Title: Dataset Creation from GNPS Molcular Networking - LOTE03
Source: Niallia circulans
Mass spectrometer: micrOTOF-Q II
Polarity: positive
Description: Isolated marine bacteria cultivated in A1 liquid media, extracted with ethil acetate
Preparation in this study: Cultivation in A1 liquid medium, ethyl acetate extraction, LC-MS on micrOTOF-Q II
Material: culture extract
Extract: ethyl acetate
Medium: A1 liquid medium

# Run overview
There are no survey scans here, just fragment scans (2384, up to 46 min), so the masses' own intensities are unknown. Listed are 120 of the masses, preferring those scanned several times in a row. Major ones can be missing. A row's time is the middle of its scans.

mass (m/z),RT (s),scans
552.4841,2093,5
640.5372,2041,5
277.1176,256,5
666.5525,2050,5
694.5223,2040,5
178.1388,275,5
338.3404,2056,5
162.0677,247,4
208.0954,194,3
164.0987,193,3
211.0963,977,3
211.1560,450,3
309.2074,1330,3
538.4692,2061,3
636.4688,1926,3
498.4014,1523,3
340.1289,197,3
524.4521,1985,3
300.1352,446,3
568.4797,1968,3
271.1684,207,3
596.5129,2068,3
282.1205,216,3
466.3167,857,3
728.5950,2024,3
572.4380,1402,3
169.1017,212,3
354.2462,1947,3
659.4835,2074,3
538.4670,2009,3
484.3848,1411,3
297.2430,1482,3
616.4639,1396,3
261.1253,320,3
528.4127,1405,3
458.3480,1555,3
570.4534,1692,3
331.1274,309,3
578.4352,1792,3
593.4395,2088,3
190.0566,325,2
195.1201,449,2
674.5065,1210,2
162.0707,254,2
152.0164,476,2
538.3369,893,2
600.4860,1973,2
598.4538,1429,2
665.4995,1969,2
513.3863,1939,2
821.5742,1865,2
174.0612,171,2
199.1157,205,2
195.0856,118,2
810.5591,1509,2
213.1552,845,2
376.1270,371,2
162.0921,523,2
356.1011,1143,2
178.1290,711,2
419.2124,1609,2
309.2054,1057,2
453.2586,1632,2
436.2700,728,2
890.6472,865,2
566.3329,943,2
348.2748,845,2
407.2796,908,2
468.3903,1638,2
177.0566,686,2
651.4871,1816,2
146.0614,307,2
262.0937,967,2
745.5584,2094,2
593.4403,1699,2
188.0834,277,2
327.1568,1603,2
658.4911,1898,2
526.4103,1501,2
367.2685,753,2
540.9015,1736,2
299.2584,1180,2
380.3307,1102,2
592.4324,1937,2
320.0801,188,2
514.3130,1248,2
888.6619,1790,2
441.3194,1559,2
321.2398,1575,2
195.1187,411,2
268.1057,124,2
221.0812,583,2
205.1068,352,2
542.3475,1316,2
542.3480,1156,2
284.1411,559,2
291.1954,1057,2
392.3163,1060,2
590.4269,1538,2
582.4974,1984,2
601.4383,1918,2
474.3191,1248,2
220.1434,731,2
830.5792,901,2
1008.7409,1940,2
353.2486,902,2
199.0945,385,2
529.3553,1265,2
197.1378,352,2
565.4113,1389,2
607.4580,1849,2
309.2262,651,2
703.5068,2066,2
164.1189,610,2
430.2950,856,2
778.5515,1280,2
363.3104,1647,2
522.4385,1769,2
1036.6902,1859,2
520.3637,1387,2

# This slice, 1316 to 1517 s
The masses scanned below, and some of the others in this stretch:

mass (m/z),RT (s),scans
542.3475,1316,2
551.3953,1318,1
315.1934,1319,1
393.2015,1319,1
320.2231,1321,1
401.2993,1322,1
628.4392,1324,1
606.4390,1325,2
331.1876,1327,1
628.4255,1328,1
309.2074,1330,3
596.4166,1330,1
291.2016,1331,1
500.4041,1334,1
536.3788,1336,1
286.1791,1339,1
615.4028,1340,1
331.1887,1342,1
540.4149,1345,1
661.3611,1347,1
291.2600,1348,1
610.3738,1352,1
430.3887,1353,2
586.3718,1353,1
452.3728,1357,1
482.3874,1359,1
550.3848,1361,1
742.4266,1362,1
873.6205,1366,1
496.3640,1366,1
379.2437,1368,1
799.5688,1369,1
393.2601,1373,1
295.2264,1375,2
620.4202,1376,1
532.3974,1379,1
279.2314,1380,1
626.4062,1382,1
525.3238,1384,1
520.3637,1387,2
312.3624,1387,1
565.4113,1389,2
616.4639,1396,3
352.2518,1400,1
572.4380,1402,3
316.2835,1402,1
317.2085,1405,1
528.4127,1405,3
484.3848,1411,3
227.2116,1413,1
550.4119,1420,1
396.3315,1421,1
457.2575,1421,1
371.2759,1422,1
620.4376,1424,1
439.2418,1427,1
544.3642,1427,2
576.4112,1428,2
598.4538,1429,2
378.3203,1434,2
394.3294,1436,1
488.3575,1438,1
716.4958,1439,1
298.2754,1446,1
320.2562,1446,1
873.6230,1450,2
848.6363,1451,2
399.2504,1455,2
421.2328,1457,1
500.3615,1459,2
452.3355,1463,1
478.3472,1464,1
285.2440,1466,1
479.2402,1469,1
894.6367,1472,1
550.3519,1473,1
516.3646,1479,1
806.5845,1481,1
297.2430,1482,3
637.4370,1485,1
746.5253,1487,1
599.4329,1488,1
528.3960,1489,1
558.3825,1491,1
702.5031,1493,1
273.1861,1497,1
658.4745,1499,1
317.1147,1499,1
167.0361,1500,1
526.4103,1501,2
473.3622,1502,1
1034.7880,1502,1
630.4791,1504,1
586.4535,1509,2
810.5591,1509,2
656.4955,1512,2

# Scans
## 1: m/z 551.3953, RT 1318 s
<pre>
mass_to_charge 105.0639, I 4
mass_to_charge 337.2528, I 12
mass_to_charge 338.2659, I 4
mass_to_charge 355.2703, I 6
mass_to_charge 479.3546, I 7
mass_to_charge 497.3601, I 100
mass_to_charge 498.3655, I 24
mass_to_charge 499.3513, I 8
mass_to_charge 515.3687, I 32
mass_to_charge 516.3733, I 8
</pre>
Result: Ion C32H55O7+, likely [M+H]+ of C32H54O7; structure open. Likely class: Steroids and steroid derivatives.
Fragment ions: 479.3546 C32H47O3+; 497.3601 C32H49O4+ (3 H2O lost)

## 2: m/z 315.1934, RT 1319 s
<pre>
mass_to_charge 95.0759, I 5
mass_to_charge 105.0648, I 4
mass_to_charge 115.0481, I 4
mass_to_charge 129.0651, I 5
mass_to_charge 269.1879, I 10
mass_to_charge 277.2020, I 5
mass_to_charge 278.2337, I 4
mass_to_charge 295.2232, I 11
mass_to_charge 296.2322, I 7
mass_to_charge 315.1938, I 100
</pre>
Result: Tentative composition C20H27O3+. A better scan would help confirm this.

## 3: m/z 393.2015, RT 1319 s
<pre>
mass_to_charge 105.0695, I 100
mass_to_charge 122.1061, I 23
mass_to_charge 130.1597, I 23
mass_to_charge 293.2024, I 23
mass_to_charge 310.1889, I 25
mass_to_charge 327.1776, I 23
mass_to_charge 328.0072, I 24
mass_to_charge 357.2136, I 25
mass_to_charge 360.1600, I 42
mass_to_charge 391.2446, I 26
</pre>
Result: Small ions: 130.1597 C8H20N+, 105.0695 C8H9+. No formula scored well. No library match.

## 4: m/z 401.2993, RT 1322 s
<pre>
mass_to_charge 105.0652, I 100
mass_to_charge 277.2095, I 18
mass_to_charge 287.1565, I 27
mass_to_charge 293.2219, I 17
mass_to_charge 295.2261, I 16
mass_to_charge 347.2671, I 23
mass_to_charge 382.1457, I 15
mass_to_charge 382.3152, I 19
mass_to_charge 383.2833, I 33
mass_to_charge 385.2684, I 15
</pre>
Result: Neutral losses: 3 H2O to 347.2671. Small ions: 105.0652 C3H9N2O2+. No formula scored well. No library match.

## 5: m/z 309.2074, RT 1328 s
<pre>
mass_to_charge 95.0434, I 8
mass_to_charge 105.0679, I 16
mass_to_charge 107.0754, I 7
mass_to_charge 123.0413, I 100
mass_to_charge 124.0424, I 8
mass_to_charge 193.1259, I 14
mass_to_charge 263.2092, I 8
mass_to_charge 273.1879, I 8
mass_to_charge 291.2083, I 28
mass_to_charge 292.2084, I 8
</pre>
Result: Tentative composition C18H29O4+. This spectrum alone may not be enough to confirm it. Some main peaks are unassigned, so the spectrum may be mixed.

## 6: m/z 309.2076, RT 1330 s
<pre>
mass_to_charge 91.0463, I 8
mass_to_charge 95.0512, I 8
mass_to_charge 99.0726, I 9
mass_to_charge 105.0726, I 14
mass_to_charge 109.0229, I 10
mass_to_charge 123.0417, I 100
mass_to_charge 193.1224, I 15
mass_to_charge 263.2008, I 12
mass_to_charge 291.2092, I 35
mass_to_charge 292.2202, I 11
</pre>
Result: Neutral losses: CH2O2 to 263.2008. No formula scored well. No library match.

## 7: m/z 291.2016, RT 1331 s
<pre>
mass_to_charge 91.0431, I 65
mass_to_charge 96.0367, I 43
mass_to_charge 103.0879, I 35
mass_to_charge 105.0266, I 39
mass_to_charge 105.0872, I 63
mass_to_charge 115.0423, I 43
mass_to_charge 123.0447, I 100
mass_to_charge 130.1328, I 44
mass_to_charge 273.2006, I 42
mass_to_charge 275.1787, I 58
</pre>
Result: No formula scored well. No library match.

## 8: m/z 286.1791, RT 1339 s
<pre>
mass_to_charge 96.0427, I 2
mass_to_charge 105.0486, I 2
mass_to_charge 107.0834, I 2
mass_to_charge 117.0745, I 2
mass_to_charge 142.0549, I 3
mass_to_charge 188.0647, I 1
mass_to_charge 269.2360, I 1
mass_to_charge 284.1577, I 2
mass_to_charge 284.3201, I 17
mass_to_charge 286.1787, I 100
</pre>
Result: No formula scored well. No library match.

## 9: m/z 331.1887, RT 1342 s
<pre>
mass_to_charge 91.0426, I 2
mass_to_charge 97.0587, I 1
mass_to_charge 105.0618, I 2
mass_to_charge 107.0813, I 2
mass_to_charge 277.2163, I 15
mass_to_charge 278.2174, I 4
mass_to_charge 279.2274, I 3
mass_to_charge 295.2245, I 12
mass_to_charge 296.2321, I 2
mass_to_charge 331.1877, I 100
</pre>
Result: Tentative composition C18H28NaO4+. Another ion of the same compound would help confirm this.

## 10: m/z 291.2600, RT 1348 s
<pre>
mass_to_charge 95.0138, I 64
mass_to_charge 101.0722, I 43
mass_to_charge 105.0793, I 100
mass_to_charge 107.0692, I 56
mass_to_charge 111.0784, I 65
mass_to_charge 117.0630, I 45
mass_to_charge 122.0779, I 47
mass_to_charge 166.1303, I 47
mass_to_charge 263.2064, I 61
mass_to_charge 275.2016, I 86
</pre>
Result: No formula scored well. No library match.

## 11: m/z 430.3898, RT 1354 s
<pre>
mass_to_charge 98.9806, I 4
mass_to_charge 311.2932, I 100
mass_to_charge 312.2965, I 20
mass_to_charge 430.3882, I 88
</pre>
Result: [M]+ of C25H52NO4; a weak lead is bis(2-hydroxyethyl)-methyl-(2-octadecanoyloxyethyl)azanium, CCCCCCCCCCCCCCCCCC(=O)OCC[N+](C)(CCO)CCO or something close to it.
Fragment ions: 311.2932 C20H39O2+; 430.3882 C25H52NO4+ precursor

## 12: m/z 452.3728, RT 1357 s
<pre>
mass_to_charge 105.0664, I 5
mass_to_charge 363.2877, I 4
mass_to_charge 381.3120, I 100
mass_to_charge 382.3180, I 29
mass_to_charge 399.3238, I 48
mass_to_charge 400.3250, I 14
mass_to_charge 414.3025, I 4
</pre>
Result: Tentative composition C25H51NNaO4+. Another ion of the same compound would help confirm this.

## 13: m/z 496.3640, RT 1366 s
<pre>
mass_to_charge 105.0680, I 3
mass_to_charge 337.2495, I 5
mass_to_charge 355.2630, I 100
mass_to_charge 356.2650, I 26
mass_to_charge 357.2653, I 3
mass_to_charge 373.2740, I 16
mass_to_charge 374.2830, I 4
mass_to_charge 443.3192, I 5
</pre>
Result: Composition C28H50NO6+; not identified further. Some main peaks are unassigned, so the spectrum may be mixed.

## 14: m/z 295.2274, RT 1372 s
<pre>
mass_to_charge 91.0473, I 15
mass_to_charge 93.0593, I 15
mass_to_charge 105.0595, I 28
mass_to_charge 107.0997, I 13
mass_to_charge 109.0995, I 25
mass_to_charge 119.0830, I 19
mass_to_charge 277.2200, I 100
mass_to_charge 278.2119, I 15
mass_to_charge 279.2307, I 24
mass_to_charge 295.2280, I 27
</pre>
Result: Tentative composition C18H31O3+.

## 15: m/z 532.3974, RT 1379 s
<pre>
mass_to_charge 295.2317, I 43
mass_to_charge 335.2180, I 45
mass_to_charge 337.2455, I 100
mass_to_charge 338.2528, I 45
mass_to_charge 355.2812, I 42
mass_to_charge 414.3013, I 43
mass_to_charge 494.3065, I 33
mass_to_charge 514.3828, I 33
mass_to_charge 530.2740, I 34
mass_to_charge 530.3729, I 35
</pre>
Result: Tentative composition C32H54NO5+. A better scan would help confirm this. Some main peaks are unassigned, so the spectrum may be mixed.

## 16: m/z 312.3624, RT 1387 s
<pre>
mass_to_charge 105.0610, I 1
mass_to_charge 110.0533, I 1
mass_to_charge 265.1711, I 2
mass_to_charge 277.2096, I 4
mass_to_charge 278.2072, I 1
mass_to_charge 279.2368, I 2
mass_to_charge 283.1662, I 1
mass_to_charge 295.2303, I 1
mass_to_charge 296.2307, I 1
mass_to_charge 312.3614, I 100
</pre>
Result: No formula scored well. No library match.

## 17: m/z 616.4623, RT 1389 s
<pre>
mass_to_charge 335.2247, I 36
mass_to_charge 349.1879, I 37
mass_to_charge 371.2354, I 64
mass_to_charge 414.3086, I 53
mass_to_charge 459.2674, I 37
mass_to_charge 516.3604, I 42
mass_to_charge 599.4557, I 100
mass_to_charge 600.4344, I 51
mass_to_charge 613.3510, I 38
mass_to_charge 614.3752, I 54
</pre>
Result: Composition C30H66NO11+; not identified further. A better scan would help confirm this.

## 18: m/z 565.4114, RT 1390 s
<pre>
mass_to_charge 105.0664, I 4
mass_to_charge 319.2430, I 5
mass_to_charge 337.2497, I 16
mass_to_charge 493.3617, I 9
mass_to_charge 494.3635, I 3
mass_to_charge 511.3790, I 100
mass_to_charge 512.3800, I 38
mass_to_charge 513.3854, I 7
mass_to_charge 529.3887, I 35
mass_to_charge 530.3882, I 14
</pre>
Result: Ion C33H57O7+, likely [M+H]+ of C33H56O7; structure open.
Fragment ions: 511.3790 C33H51O4+ (3 H2O lost); 529.3887 C33H53O5+ (2 H2O lost)

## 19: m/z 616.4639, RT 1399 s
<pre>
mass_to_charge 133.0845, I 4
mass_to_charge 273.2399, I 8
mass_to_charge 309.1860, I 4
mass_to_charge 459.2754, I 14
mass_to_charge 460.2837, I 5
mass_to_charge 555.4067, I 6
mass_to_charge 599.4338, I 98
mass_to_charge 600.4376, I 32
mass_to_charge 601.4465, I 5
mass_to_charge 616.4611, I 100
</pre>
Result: Tentative composition C30H66NO11+. This spectrum alone may not be enough to confirm it.
Chance of each structure for C30H62O11 [M+NH4]+: CCCCCCCCCCOCCOCCOCCOCCOCCOCCOCCOCCOCCOCCO 0.31; other 0.69
Fragment ions: 309.1860 C21H25O2+; 599.4338 C30H63O11+ (NH3 lost); 616.4611 C30H66NO11+ precursor

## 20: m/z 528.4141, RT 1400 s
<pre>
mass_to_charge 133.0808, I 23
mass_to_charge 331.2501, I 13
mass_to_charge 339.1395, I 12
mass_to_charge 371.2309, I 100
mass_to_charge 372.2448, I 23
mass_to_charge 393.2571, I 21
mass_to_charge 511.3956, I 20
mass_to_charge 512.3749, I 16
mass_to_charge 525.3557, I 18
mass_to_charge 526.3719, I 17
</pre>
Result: Tentative composition C26H58NO9+. A better scan would help confirm this.

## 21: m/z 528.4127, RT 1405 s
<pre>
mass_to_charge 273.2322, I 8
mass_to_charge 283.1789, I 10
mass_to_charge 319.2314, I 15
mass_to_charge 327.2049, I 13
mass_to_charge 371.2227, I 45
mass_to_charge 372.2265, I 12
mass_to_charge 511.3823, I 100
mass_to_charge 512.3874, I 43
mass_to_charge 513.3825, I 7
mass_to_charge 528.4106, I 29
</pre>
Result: Composition C26H58NO9+; not identified further. A better scan would help confirm this.

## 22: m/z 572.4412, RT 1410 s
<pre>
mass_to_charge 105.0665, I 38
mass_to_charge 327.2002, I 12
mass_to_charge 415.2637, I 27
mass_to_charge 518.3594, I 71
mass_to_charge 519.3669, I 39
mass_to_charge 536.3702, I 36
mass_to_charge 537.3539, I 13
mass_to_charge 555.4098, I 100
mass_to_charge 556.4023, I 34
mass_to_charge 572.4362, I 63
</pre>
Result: Tentative composition C28H62NO10+. A better scan would help confirm this. Some main peaks are unassigned, so the spectrum may be mixed.

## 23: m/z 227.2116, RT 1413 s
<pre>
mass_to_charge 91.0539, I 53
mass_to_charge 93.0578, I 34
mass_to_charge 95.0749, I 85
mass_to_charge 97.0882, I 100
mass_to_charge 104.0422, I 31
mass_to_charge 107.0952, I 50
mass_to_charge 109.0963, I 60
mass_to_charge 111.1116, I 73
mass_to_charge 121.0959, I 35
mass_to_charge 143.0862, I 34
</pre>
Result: No formula scored well. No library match.

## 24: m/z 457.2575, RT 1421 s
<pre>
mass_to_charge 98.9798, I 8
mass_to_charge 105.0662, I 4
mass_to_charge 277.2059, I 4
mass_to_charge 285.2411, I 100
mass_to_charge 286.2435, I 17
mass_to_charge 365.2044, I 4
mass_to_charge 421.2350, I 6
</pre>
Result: A weak lead: LPG 14:0, C20H41O9P, [M+H]+.
Fragment ions: 285.2411 C17H33O3+; 421.2350 C20H38O7P+ (2 H2O lost)

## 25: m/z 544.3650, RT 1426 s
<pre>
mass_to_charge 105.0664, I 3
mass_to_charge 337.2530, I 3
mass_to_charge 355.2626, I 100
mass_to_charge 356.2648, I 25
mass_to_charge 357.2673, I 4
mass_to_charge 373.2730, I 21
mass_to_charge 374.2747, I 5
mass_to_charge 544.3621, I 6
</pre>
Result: Ion C32H50NO6+, likely [M+NH4]+ of C32H46O6; structure open. Likely class: Steroids and steroid derivatives.
Fragment ions: 355.2626 C24H35O2+; 373.2730 C24H37O3+; 544.3621 C32H50NO6+ precursor

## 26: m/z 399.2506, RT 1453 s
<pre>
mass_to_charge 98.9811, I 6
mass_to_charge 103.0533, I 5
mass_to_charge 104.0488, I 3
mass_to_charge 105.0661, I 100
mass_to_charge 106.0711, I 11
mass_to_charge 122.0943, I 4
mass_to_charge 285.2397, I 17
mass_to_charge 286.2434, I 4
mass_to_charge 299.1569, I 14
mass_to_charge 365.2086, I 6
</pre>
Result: Tentative composition C18H40O7P+. A better scan would help confirm this.

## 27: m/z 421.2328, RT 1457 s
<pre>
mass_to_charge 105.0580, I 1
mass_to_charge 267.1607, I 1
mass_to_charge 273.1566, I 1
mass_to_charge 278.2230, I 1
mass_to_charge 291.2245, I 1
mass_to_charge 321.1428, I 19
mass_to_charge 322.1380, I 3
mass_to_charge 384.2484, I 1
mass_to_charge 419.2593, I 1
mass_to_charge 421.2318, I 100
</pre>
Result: Tentatively Tri(butoxyethyl)phosphate, CCCCOCCOP(=O)(OCCOCCCC)OCCOCCCC (C18H39O7P, [M+Na]+). Likely class: Organic phosphoric acids and derivatives.
Chance of each structure for C18H39O7P [M+Na]+: Tri(butoxyethyl)phosphate, CCCCOCCOP(=O)(OCCOCCCC)OCCOCCCC 0.61; CCCCOCCOP(OCCOCCCC)OCCOCC(O)CC (in silico) 0.03; other 0.36
Fragment ions: 267.1607 C15H23O4+; 321.1428 C12H27NaO6P+; 421.2318 C18H39NaO7P+ precursor

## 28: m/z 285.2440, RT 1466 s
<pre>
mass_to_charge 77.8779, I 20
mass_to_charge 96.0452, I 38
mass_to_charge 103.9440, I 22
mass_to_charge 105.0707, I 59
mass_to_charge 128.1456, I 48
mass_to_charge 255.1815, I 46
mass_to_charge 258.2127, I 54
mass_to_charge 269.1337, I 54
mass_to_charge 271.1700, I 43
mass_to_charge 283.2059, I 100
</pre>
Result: No formula scored well. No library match.

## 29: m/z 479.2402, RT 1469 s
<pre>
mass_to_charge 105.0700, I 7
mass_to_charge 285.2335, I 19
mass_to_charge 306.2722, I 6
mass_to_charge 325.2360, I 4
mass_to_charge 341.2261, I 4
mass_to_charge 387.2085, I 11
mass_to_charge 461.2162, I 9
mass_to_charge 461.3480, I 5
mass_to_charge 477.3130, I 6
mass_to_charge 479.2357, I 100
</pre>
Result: Small ions: 105.0700 C8H9+. No formula scored well. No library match.

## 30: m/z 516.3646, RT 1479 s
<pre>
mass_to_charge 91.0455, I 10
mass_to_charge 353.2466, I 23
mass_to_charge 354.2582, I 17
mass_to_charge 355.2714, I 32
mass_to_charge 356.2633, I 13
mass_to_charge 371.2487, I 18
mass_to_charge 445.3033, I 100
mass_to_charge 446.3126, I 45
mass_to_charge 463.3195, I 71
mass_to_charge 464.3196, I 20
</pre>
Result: Formula candidates: C26H50N3O7+ 0.10. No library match.

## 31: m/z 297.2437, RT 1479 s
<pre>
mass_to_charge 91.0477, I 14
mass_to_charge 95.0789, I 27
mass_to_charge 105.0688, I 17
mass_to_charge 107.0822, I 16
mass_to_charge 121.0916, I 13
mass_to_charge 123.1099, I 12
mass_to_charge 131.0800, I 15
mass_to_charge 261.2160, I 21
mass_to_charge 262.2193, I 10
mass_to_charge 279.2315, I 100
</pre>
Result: Ion C18H33O3+, likely [M+H]+ of C18H32O3; structure open. Some main peaks are unassigned, so the spectrum may be mixed.

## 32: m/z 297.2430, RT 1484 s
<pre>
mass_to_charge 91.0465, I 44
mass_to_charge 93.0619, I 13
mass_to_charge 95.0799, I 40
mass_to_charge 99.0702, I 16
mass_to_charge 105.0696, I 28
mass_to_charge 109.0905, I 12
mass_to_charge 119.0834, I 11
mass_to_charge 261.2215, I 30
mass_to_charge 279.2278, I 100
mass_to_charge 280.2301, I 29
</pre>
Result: Tentative composition C18H33O3+. Some main peaks are unassigned, so the spectrum may be mixed.

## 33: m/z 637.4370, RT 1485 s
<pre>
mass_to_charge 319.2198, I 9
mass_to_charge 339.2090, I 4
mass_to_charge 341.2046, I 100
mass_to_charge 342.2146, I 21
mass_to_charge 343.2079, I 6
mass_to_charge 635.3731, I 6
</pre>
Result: Tentative composition C35H61N2O8+.
Fragment ions: 342.2146 C14H32NO8+

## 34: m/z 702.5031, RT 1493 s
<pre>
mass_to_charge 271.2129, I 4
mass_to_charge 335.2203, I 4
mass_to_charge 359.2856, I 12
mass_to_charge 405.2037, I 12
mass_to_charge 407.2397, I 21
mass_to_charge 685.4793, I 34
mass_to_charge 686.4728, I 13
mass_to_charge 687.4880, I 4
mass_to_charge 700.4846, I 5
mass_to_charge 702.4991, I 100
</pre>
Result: Neutral losses: NH3 to 685.4793. No formula scored well. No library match.

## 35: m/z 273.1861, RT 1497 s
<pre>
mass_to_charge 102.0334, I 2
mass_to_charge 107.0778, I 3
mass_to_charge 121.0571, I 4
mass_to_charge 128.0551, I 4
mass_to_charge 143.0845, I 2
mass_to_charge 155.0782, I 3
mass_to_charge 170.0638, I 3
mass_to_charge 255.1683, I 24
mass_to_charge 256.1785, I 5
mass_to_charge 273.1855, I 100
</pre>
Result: No formula scored well. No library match.

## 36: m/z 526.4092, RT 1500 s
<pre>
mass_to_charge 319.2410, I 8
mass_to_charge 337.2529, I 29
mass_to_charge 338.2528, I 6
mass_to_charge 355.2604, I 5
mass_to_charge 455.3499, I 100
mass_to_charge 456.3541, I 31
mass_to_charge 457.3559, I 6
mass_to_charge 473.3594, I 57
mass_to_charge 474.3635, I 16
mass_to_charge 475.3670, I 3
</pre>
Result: Ion C30H56NO6+, likely [M+NH4]+ of C30H52O6; structure open.

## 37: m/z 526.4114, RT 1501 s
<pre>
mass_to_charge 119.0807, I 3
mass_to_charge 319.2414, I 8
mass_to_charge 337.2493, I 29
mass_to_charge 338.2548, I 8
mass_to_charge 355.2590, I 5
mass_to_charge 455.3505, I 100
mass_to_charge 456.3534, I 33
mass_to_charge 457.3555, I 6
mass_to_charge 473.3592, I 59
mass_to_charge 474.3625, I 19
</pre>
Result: Ion C30H56NO6+, likely [M+NH4]+ of C30H52O6; structure open.

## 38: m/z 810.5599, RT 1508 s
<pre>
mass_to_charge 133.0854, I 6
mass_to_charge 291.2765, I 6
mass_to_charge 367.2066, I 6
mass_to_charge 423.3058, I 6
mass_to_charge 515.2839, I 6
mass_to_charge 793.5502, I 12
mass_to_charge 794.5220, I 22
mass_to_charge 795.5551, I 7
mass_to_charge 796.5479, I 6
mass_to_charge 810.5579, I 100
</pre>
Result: Tentative composition C41H80NO14+. A better scan would help confirm this.
Fragment ions: 133.0854 C6H13O3+; 367.2066 C27H27O+; 423.3058 C32H39+; 794.5220 C40H76NO14+ (CH4 lost); 796.5479 C40H78NO14+ (CH2 lost); 810.5579 C41H80NO14+ precursor

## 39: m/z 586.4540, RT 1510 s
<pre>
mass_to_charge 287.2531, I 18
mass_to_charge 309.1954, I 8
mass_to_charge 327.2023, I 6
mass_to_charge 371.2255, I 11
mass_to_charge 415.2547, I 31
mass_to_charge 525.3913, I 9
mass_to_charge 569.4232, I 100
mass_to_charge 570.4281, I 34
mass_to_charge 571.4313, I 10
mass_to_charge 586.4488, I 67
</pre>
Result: Ion C29H64NO10+, likely [M+NH4]+ of C29H60O10; structure open. Likely class: Organooxygen compounds.
Chance of each structure for C29H60O10 [M+NH4]+: CCCCCCCCCCCOCCOCCOCCOCCOCCOCCOCCOCCOCCO 0.49; other 0.51
Fragment ions: 327.2023 C14H31O8+; 371.2255 C16H35O9+; 415.2547 C18H39O10+; 569.4232 C29H61O10+ (NH3 lost)

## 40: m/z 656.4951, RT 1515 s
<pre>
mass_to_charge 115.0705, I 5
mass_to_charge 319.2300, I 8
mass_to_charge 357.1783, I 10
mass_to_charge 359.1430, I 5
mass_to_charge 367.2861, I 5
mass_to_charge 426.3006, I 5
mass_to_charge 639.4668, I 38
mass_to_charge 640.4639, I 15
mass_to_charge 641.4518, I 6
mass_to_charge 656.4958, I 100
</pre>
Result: Neutral losses: NH3 to 639.4668. No formula scored well. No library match.

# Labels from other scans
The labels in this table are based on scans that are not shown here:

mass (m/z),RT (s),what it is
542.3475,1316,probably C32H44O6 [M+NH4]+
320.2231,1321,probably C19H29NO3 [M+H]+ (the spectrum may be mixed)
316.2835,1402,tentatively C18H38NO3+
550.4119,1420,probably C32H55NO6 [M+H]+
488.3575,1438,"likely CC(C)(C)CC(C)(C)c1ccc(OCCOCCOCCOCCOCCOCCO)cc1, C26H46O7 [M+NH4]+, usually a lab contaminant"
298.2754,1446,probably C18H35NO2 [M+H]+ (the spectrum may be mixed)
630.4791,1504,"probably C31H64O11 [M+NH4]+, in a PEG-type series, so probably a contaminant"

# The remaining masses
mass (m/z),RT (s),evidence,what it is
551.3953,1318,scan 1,probably C32H54O7 [M+H]+
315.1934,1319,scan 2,tentatively C20H27O3+
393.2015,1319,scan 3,unknown
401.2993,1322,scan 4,unknown
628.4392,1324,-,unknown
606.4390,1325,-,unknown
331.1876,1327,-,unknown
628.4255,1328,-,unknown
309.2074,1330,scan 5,tentatively C18H29O4+ (the spectrum may be mixed)
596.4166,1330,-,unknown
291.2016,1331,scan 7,unknown
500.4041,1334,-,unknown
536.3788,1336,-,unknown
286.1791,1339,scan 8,unknown
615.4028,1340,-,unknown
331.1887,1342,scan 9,tentatively C18H28NaO4+
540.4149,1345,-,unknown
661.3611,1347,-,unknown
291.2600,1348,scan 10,unknown
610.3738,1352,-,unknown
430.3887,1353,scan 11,"tentatively bis(2-hydroxyethyl)-methyl-(2-octadecanoyloxyethyl)azanium or an isomer, C25H52NO4 [M]+, usually a lab contaminant"
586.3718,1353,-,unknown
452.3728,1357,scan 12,tentatively C25H51NNaO4+
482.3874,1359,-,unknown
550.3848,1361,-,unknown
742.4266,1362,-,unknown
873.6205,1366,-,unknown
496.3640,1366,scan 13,probably C28H50NO6+ (the spectrum may be mixed)
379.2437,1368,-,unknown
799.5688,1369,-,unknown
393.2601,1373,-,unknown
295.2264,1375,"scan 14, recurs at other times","tentatively C18H31O3+ (perhaps background, or a peak's tail)"
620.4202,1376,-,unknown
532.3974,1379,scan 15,tentatively C32H54NO5+ (the spectrum may be mixed)
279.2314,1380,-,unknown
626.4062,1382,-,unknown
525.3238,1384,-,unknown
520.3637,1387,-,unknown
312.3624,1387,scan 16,unknown
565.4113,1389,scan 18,probably C33H56O7 [M+H]+
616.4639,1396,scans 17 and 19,"probably C30H66NO11+, in a PEG-type series, so probably a contaminant"
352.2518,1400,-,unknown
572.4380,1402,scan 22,"tentatively C28H62NO10+ (the spectrum may be mixed), in a PEG-type series, so probably a contaminant"
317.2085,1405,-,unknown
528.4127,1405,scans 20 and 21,"tentatively C26H58NO9+, in a PEG-type series, so probably a contaminant"
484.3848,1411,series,"likely an ethoxylated polymer, one of a series with steps of C2H4O"
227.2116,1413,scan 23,unknown
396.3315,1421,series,"likely an ethoxylated polymer, one of a series with steps of C2H4O"
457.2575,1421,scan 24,"tentatively LPG 14:0, C20H41O9P [M+H]+"
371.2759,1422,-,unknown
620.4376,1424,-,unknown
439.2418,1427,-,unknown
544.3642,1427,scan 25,probably C32H46O6 [M+NH4]+
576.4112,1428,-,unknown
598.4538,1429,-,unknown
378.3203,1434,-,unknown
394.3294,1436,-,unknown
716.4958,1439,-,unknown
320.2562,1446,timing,probably [M+Na]+ of the molecule that gives 298.2754 (C18H35NO2)
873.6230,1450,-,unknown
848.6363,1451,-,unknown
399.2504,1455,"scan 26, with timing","probably [M+H]+ of the molecule that gives 421.2328 (tentatively Tri(butoxyethyl)phosphate), usually a lab contaminant"
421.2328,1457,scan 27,"tentatively Tri(butoxyethyl)phosphate, C18H39O7P [M+Na]+, usually a lab contaminant"
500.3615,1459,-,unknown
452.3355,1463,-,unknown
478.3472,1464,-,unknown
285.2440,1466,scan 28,unknown
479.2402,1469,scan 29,unknown
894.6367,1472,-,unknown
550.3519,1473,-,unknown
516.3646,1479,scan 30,unknown
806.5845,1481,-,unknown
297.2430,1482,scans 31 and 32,probably C18H32O3 [M+H]+ (the spectrum may be mixed)
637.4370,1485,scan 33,tentatively C35H61N2O8+
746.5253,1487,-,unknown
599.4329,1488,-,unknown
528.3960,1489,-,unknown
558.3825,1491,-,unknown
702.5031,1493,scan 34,unknown
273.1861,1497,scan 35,unknown
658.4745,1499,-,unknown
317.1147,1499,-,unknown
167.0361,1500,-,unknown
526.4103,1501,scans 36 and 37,probably C30H52O6 [M+NH4]+
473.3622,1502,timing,probably [M+H-2H2O]+ of the molecule that gives 526.4103 (C30H52O6)
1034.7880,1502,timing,probably [2M+NH4]+ of the molecule that gives 526.4103 (C30H52O6)
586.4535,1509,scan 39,"probably C29H60O10 [M+NH4]+, in a PEG-type series, so probably a contaminant"
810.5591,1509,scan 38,tentatively C41H80NO14+
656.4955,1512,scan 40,unknown

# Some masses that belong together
- At 1446 s, 2 masses probably come from one molecule, C18H35NO2: 298.2754 [M+H]+ and 320.2562 [M+Na]+.
- At 1457 s, 2 masses probably come from one molecule, tentatively Tri(butoxyethyl)phosphate (C18H39O7P), usually a lab contaminant: 421.2328 [M+Na]+ and 399.2504 [M+H]+.
- At 1501 s, 3 masses probably come from one molecule, C30H52O6: 526.4103 [M+NH4]+, 473.3622 [M+H-2H2O]+ and 1034.7880 [2M+NH4]+.